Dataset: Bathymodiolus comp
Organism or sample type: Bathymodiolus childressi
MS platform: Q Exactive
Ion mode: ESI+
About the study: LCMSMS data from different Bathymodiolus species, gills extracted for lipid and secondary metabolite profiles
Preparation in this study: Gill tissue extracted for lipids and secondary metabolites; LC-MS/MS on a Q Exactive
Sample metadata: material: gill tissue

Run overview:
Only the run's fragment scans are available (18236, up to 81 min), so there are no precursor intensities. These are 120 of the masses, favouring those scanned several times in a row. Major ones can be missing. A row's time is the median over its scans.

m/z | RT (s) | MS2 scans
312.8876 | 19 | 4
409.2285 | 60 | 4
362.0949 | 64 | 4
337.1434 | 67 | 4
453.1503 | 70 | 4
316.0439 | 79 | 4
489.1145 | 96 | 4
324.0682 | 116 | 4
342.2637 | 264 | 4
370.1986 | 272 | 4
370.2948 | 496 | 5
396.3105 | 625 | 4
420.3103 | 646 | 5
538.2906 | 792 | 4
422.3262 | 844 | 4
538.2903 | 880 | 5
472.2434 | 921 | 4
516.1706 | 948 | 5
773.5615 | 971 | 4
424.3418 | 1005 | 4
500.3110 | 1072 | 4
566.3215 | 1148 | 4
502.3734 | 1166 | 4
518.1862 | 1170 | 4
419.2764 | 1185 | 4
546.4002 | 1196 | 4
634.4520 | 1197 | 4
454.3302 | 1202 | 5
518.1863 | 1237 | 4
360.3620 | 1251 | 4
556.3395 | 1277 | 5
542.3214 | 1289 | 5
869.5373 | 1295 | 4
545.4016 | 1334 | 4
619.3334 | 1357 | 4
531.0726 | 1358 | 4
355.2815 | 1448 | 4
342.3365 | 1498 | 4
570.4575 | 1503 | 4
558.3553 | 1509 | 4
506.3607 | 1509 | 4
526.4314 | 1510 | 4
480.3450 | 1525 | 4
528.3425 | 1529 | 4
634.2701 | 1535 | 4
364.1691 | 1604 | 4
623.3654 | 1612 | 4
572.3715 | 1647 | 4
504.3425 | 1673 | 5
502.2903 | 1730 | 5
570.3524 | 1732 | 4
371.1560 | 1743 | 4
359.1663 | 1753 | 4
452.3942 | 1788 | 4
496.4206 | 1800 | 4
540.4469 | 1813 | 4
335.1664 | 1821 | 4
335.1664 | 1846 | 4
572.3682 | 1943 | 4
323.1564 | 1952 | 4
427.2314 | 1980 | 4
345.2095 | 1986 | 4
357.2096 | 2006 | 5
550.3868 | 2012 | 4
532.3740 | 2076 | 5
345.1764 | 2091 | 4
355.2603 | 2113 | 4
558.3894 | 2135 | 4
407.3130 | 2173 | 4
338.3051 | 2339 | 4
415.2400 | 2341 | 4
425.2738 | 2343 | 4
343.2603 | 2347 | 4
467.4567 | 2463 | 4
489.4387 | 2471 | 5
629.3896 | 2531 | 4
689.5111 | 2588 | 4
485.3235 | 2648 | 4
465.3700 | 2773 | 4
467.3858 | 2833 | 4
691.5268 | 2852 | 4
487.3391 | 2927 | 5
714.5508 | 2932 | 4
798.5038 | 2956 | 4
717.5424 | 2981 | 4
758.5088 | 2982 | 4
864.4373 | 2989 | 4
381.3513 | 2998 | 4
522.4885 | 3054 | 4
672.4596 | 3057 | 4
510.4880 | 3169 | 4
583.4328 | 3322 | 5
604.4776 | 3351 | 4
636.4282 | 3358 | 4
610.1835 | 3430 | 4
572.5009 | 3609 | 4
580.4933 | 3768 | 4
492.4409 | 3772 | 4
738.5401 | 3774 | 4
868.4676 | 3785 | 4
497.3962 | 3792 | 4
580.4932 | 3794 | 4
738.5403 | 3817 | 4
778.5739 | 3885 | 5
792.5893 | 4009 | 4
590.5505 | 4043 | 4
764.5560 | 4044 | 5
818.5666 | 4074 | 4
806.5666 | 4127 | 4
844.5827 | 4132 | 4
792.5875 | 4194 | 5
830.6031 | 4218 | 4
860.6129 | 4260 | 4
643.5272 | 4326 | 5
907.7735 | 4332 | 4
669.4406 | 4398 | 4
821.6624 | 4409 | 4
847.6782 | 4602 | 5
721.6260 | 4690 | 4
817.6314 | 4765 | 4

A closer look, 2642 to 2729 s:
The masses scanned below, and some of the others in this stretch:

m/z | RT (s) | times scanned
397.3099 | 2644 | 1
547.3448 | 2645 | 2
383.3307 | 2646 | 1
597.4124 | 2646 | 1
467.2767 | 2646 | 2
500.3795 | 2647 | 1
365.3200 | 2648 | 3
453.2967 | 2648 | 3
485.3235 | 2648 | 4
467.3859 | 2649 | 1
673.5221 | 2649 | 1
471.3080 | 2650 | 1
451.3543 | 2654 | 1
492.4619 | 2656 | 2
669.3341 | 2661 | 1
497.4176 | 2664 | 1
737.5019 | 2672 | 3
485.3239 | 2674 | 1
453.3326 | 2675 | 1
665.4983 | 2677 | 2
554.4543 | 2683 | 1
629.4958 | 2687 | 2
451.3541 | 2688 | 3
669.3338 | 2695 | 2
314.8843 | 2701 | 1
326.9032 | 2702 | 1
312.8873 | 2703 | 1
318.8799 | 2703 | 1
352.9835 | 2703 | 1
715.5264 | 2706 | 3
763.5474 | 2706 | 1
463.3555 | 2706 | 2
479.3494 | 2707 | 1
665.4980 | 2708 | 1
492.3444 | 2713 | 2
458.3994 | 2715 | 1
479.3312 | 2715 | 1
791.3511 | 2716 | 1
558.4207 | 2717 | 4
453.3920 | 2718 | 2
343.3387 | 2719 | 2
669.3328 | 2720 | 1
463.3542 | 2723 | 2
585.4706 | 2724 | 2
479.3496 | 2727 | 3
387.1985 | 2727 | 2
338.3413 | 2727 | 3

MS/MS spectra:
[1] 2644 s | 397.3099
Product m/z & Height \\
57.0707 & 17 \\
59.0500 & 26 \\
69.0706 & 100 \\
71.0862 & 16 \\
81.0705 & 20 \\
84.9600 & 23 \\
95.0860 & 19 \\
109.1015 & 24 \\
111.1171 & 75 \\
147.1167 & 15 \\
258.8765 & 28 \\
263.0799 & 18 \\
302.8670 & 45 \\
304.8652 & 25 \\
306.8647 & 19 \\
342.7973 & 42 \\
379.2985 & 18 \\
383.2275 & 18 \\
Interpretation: Small ions: 147.1167 C11H15+, 111.1171 C8H15+, 109.1015 C8H13+, 95.0860 C7H11+, 81.0705 C6H9+, 71.0862 C5H11+, 69.0706 C5H9+. No confident formula. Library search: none.

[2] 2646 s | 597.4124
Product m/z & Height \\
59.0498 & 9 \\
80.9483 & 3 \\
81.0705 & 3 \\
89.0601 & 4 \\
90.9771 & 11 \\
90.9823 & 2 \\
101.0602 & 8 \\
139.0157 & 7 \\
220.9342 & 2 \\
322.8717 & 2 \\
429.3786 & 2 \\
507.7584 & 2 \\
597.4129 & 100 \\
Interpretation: Likely formula C35H58O6 ([M+Na]+, ion C35H58NaO6+). This ion alone may not settle the call. Confidence 0.78.
Peak assignments: m/z 59.0498 C3H7O+; m/z 81.0705 C6H9+; m/z 101.0602 C5H9O2+; m/z 597.4129 C35H58NaO6+ (precursor)

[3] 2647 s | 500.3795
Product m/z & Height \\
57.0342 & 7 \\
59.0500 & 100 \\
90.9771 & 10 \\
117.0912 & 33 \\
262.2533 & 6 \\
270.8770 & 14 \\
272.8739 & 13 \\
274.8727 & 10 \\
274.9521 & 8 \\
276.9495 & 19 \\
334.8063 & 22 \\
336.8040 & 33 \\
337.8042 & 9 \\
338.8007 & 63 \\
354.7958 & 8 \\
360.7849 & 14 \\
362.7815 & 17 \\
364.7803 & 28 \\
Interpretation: Tentative composition C24H54NO9+. This ion alone may not settle the call. Some main peaks are unassigned, so the spectrum may be mixed.

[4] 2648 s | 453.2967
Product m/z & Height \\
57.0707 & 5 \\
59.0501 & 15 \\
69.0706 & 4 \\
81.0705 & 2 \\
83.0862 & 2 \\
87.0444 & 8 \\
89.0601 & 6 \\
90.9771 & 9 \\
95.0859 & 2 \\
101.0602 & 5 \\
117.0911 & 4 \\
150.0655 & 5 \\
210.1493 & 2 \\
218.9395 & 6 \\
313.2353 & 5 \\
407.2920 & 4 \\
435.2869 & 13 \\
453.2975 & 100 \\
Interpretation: Neutral losses: H2O to 435.2869, CH2O2 to 407.2920. Small ions: 117.0911 C6H13O2+, 101.0602 C5H9O2+, 95.0859 C7H11+, 89.0601 C4H9O2+, 87.0444 C4H7O2+, 83.0862 C6H11+, 81.0705 C6H9+. Often a marker: 89.0601 (polyethylene glycol unit); isomers are possible. No confident formula. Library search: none.

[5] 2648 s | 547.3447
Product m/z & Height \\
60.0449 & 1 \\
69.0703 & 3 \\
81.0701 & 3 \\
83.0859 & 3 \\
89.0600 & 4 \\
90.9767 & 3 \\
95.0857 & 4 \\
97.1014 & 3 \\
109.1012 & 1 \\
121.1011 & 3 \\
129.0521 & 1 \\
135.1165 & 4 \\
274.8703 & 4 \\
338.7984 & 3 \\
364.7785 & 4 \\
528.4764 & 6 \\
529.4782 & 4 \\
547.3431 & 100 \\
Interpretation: Small ions: 121.1011 C9H13+, 109.1012 C8H13+, 97.1014 C7H13+, 95.0857 C7H11+, 89.0600 C4H9O2+, 83.0859 C6H11+, 81.0701 C6H9+, 69.0703 C5H9+, 60.0449 C2H6NO+. Often a marker: 89.0600 (polyethylene glycol unit); isomers are possible. No confident formula. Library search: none.

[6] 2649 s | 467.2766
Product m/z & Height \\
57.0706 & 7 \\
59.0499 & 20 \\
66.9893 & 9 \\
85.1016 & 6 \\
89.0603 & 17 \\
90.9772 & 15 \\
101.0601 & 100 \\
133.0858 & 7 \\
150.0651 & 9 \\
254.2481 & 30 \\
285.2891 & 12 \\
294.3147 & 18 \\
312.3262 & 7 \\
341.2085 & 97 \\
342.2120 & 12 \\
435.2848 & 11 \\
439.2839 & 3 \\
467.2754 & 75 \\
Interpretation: Small ions: 133.0858 C6H13O3+, 101.0601 C5H9O2+, 89.0603 C4H9O2+, 85.1016 C6H13+, 57.0706 C4H9+. Often a marker: 89.0603 (polyethylene glycol unit); isomers are possible. No confident formula. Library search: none.

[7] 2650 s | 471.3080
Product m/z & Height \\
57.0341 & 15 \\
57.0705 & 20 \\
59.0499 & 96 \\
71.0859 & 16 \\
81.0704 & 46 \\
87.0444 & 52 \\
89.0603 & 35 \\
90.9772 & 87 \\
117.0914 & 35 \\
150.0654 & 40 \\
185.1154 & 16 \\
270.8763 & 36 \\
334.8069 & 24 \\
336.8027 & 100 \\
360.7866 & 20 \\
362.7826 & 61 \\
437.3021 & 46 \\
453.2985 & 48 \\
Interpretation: Tentative composition C22H48O8P+. The call may need more than this one scan.

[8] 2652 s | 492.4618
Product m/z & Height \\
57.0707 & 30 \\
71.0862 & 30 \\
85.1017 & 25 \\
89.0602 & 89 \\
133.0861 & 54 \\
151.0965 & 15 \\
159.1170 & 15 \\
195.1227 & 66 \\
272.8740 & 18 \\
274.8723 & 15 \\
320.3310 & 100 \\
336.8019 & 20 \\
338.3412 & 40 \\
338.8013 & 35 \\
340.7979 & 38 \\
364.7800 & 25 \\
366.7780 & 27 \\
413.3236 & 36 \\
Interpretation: Tentative composition C28H62NO5+. Confidence 0.78.
Peak assignments: m/z 57.0707 C4H9+; m/z 71.0862 C5H11+; m/z 85.1017 C6H13+; m/z 151.0965 C6H15O4+; m/z 159.1170 C12H15+; m/z 195.1227 C8H19O5+

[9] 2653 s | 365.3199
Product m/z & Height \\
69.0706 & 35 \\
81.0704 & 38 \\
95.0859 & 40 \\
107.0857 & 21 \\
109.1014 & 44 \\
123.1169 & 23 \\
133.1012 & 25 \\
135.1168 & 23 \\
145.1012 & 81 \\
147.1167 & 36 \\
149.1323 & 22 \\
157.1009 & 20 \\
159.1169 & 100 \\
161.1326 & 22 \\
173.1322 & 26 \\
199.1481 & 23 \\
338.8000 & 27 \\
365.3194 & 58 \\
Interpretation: The ion is C27H41+. Confidence 0.99. Class: Steroids and steroid derivatives.
Possible structures for C27H44O2 [M+H-2H2O]+ (probability): CC(C)=CCCC(C)C1CCC2C3C(O)C=C4CC(O)CCC4(C)C3CCC12C: 9%; cholesta-5,7-dien-3beta,25-diol, CC(CCCC(C)(C)O)C1CCC2C3=CC=C4CC(O)CCC4(C)C3CCC21C: 4%; none of these: 87%
Peak assignments: m/z 69.0706 C5H9+; m/z 81.0704 C6H9+; m/z 95.0859 C7H11+; m/z 107.0857 C8H11+; m/z 109.1014 C8H13+; m/z 123.1169 C9H15+; m/z 133.1012 C10H13+; m/z 135.1168 C10H15+; m/z 145.1012 C11H13+; m/z 147.1167 C11H15+; m/z 149.1323 C11H17+; m/z 157.1009 C12H13+; m/z 159.1169 C12H15+; m/z 161.1326 C12H17+; m/z 173.1322 C13H17+; m/z 199.1481 C15H19+; m/z 365.3194 C27H41+ (precursor)

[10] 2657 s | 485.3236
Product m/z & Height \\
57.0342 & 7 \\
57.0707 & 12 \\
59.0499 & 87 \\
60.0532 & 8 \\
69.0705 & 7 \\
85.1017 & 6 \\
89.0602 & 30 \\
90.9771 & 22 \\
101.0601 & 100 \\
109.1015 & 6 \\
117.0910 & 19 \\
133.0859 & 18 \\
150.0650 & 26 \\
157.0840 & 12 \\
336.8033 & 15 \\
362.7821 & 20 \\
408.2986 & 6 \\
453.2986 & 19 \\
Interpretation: Neutral losses: CH4O to 453.2986. Small ions: 133.0859 C6H13O3+, 117.0910 C6H13O2+, 109.1015 C8H13+, 101.0601 C5H9O2+, 89.0602 C4H9O2+, 85.1017 C6H13+, 69.0705 C5H9+, 57.0342 C3H5O+. Often a marker: 133.0859 (polyethylene glycol unit), 89.0602 (polyethylene glycol unit); isomers are possible. No confident formula. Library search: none.

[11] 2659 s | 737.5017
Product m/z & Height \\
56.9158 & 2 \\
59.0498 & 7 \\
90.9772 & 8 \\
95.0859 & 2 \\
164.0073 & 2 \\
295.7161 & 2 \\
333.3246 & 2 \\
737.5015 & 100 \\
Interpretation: Small ions: 95.0859 C7H11+, 59.0498 C3H7O+. No confident formula. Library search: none.

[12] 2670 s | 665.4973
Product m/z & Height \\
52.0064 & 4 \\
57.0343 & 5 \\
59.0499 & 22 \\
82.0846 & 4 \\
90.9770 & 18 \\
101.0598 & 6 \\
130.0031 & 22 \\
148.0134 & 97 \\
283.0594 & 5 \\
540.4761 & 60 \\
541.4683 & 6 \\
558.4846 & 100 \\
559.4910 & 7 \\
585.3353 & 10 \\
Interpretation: Likely formula C36H71N2O5P ([M+Na]+, ion C36H71N2NaO5P+). This ion alone may not settle the call. Confidence 0.81.
Peak assignments: m/z 57.0343 C3H5O+; m/z 59.0499 C3H7O+; m/z 101.0598 C5H9O2+; m/z 148.0134 C2H8NNaO3P+; m/z 540.4761 C34H63NNaO2+

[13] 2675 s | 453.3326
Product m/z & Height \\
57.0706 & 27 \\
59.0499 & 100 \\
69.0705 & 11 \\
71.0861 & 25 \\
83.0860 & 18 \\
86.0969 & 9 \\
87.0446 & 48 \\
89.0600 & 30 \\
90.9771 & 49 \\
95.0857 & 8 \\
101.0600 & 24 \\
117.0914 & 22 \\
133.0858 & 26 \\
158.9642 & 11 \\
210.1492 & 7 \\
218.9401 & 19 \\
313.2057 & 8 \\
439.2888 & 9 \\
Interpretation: Small ions: 133.0858 C6H13O3+, 117.0914 C6H13O2+, 101.0600 C5H9O2+, 95.0857 C7H11+, 89.0600 C4H9O2+, 87.0446 C4H7O2+, 86.0969 C5H12N+, 83.0860 C6H11+, 71.0861 C5H11+, 69.0705 C5H9+, 57.0706 C4H9+. Often a marker: 133.0858 (polyethylene glycol unit), 89.0600 (polyethylene glycol unit); isomers are possible. No confident formula. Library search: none.

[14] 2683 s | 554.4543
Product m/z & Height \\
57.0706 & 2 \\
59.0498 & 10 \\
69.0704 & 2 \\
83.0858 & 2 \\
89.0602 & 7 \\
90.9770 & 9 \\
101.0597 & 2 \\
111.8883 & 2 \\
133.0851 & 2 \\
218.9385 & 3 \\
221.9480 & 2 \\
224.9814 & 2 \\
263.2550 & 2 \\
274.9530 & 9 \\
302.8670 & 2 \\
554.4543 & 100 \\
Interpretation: Small ions: 101.0597 C5H9O2+, 89.0602 C4H9O2+, 83.0858 C6H11+, 69.0704 C5H9+, 59.0498 C3H7O+. Often a marker: 89.0602 (polyethylene glycol unit); isomers are possible. No confident formula. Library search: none.

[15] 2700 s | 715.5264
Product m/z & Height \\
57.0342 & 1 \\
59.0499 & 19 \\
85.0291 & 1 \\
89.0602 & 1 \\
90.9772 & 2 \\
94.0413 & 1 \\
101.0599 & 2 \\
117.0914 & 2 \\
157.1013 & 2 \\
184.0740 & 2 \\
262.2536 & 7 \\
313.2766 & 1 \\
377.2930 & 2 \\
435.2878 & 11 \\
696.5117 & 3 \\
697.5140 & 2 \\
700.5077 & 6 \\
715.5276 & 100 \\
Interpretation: Small ions: 157.1013 C12H13+, 117.0914 C6H13O2+, 101.0599 C5H9O2+, 89.0602 C4H9O2+, 85.0291 C4H5O2+. No confident formula. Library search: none.

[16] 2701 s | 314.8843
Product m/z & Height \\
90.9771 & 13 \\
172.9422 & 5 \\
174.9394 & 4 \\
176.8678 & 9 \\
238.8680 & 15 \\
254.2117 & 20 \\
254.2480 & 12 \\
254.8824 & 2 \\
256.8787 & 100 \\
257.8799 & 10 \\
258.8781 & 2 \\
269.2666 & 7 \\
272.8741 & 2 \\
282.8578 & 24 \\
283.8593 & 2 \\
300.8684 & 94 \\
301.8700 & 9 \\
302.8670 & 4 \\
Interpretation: Likely inorganic or metal-containing ion. Confidence 0.80.

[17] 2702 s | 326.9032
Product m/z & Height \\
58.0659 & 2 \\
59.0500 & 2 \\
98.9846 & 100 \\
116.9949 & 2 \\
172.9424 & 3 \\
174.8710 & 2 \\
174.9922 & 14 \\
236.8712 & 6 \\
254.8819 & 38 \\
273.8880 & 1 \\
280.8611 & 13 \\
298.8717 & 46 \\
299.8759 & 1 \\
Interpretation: Likely inorganic or metal-containing ion. Confidence 0.80.

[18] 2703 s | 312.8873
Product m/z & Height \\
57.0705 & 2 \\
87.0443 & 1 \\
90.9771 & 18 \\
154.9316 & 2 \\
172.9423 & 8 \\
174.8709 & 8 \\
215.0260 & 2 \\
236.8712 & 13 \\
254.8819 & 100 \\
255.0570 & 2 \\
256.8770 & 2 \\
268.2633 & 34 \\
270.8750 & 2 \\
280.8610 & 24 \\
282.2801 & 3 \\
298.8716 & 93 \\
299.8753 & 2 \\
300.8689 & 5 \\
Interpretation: Likely inorganic or metal-containing ion. Confidence 0.80.

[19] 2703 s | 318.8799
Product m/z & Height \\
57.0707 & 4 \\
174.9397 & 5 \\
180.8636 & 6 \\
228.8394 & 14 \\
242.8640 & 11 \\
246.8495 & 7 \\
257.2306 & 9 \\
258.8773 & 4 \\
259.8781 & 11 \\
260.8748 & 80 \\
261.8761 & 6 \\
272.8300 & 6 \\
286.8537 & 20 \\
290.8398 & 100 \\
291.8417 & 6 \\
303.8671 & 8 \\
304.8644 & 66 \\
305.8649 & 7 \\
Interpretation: Likely inorganic or metal-containing ion. Confidence 0.80.

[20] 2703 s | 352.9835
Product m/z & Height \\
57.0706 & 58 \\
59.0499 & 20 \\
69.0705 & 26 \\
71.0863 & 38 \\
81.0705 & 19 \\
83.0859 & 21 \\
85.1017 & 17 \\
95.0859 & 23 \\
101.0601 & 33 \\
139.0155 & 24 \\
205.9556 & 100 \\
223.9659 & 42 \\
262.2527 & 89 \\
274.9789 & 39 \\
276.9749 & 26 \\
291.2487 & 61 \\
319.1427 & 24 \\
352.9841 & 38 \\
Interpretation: Small ions: 101.0601 C5H9O2+, 95.0859 C7H11+, 85.1017 C6H13+, 83.0859 C6H11+, 81.0705 C6H9+, 69.0705 C5H9+. No confident formula. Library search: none.

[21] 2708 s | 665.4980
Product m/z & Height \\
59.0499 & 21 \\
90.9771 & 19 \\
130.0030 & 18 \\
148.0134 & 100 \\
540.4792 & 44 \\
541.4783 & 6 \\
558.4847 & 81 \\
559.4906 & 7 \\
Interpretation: Likely formula C36H71N2O5P ([M+Na]+, ion C36H71N2NaO5P+). This ion alone may not settle the call. Confidence 0.82.
Peak assignments: m/z 59.0499 C3H7O+; m/z 148.0134 C2H8NNaO3P+

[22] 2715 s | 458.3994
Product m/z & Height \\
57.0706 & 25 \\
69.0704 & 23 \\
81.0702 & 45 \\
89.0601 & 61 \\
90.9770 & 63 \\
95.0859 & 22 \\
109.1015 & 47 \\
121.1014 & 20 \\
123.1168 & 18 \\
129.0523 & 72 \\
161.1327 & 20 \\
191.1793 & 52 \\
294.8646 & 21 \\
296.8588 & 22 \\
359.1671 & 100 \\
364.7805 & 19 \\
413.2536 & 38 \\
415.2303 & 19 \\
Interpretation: Tentative composition C30H52NO2+. The call may need more than this one scan.

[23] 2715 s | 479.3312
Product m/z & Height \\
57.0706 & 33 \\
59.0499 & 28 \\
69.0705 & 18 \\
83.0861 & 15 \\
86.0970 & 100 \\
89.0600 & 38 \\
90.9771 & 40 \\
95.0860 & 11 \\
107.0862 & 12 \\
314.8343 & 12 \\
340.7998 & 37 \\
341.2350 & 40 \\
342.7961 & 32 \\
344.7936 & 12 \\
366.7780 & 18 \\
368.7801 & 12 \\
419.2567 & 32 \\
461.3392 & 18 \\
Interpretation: Small ions: 107.0862 C8H11+, 95.0860 C7H11+, 89.0600 C4H9O2+, 86.0970 C5H12N+, 83.0861 C6H11+, 69.0705 C5H9+, 59.0499 C3H7O+, 57.0706 C4H9+. Often a marker: 89.0600 (polyethylene glycol unit), 86.0970 (leucine or isoleucine immonium); isomers are possible. No confident formula. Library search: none.

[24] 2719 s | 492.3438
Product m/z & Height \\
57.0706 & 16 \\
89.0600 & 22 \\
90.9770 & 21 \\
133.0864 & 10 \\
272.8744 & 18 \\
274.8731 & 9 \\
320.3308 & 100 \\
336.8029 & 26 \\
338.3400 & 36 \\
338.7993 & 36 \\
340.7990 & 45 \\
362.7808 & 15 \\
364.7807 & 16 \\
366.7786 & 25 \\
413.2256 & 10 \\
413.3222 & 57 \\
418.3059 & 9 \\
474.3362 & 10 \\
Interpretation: Small ions: 133.0864 C6H13O3+, 89.0600 C4H9O2+. Often a marker: 89.0600 (polyethylene glycol unit); isomers are possible. No confident formula. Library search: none.

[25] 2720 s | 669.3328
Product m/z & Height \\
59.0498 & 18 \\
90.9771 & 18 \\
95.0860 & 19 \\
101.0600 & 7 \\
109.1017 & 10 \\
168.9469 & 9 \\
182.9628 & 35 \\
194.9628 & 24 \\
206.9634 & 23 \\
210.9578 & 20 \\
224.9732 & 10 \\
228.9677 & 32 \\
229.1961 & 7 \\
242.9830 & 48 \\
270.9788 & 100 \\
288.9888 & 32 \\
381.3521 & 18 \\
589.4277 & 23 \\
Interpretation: Small ions: 109.1017 C8H13+, 101.0600 C5H9O2+, 95.0860 C7H11+, 59.0498 C3H7O+. No confident formula. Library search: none.

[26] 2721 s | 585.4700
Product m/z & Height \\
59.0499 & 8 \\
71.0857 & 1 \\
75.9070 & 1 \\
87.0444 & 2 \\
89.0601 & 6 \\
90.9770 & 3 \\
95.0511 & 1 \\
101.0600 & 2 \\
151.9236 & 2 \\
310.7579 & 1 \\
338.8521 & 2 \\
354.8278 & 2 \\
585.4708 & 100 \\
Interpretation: Tentative composition C32H66NaO7+. This ion alone may not settle the call. Confidence 0.73.
Peak assignments: m/z 59.0499 C3H7O+; m/z 71.0857 C5H11+; m/z 87.0444 C4H7O2+; m/z 101.0600 C5H9O2+; m/z 585.4708 C32H66NaO7+ (precursor)

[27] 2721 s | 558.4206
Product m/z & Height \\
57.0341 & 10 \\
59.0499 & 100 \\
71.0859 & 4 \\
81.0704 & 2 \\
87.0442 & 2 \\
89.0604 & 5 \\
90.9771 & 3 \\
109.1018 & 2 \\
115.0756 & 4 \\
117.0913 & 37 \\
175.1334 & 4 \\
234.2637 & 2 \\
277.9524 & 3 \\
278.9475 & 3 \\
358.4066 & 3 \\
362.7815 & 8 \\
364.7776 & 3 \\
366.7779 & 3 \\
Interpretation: Tentatively PPG (9), CC(O)COC(C)COC(C)COC(C)COC(C)COC(C)COC(C)COC(C)COC(C)CO (C27H56O10, [M+NH4]+). Confidence 0.57. Class: Organooxygen compounds.
Possible structures for C27H56O10 [M+NH4]+ (probability): PPG (9), CC(O)COC(C)COC(C)COC(C)COC(C)COC(C)COC(C)COC(C)COC(C)CO: 57%; none of these: 43%
Peak assignments: m/z 57.0341 C3H5O+; m/z 59.0499 C3H7O+; m/z 71.0859 C5H11+; m/z 89.0604 C4H9O2+; m/z 117.0913 C6H13O2+; m/z 175.1334 C9H19O3+

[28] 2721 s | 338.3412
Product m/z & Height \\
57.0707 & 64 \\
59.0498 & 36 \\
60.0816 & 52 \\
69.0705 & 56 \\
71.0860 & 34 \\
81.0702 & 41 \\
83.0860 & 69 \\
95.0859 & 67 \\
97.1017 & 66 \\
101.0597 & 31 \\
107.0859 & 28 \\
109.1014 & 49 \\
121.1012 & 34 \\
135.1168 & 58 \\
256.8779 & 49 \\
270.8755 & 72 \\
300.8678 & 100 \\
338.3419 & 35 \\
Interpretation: The ion is C22H44NO+. Confidence 0.99.
Peak assignments: m/z 57.0707 C4H9+; m/z 59.0498 C3H7O+; m/z 60.0816 C3H10N+; m/z 69.0705 C5H9+; m/z 71.0860 C5H11+; m/z 81.0702 C6H9+; m/z 83.0860 C6H11+; m/z 95.0859 C7H11+; m/z 97.1017 C7H13+; m/z 107.0859 C8H11+; m/z 109.1014 C8H13+; m/z 121.1012 C9H13+; m/z 135.1168 C10H15+; m/z 338.3419 C22H44NO+ (precursor)

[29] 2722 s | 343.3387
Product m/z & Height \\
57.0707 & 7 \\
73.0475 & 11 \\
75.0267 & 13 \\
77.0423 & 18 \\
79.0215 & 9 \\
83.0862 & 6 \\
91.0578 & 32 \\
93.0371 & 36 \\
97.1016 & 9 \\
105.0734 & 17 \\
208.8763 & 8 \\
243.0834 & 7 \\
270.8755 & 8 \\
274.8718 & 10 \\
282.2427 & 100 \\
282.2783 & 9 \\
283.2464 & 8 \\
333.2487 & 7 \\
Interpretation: Small ions: 97.1016 C7H13+, 83.0862 C6H11+. No confident formula. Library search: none.

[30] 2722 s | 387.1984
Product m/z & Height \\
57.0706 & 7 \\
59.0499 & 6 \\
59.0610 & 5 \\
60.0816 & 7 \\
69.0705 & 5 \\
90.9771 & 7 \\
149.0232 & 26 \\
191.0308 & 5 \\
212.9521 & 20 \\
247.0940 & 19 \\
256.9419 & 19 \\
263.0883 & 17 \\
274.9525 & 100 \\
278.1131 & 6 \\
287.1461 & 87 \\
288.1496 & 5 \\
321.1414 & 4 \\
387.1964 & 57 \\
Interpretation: Small ions: 59.0610 C2H7N2+, 57.0706 C4H9+. No confident formula. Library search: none.

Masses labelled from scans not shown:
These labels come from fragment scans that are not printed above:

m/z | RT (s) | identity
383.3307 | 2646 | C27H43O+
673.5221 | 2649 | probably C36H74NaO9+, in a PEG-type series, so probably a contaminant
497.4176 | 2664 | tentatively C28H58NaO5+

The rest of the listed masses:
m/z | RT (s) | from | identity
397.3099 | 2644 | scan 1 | unassigned
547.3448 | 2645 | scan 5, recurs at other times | unassigned (perhaps background, or a peak's tail)
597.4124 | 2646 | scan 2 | probably C35H58O6 [M+Na]+
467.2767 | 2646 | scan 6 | unassigned
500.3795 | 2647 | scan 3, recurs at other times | tentatively C24H54NO9+ (the spectrum may be mixed) (perhaps background, or a peak's tail)
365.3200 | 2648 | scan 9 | C27H41+
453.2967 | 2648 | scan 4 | unassigned
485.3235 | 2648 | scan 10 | unassigned
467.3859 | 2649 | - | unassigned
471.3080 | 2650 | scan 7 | tentatively C22H48O8P+
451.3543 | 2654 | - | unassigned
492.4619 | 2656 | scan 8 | tentatively C28H62NO5+
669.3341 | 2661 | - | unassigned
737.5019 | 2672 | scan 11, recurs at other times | unassigned (perhaps background, or a peak's tail)
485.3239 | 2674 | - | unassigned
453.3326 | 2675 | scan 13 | unassigned
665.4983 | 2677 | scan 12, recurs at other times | probably C36H71N2O5P [M+Na]+ (perhaps background, or a peak's tail)
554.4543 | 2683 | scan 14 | unassigned
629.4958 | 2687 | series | likely an ethoxylated polymer, one of a series with steps of C2H4O
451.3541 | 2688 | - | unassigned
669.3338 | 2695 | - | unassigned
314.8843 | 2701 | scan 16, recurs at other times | probably an inorganic or metal-containing ion (perhaps background, or a peak's tail)
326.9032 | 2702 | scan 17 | probably an inorganic or metal-containing ion
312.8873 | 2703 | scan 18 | probably an inorganic or metal-containing ion
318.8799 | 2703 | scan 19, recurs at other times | probably an inorganic or metal-containing ion (perhaps background, or a peak's tail)
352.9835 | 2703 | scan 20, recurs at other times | unassigned (perhaps background, or a peak's tail)
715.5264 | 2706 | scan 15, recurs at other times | unassigned (perhaps background, or a peak's tail)
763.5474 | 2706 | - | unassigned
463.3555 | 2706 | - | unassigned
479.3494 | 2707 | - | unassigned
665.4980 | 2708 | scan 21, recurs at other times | probably C36H71N2O5P [M+Na]+ (perhaps background, or a peak's tail)
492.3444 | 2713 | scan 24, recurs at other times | unassigned (perhaps background, or a peak's tail)
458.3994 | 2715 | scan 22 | tentatively C30H52NO2+
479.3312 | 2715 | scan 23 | unassigned
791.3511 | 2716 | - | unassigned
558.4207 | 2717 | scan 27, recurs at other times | tentatively PPG (9), C27H56O10 [M+NH4]+, usually a lab contaminant (perhaps background, or a peak's tail)
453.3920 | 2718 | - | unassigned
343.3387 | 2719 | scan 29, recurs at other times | unassigned (perhaps background, or a peak's tail)
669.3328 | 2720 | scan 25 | unassigned
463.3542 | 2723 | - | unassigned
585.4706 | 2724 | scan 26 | tentatively C32H66NaO7+, in a PEG-type series, so probably a contaminant
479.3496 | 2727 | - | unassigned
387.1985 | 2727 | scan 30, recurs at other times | unassigned (perhaps background, or a peak's tail)
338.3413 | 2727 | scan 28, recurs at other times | C22H44NO+ (perhaps background, or a peak's tail)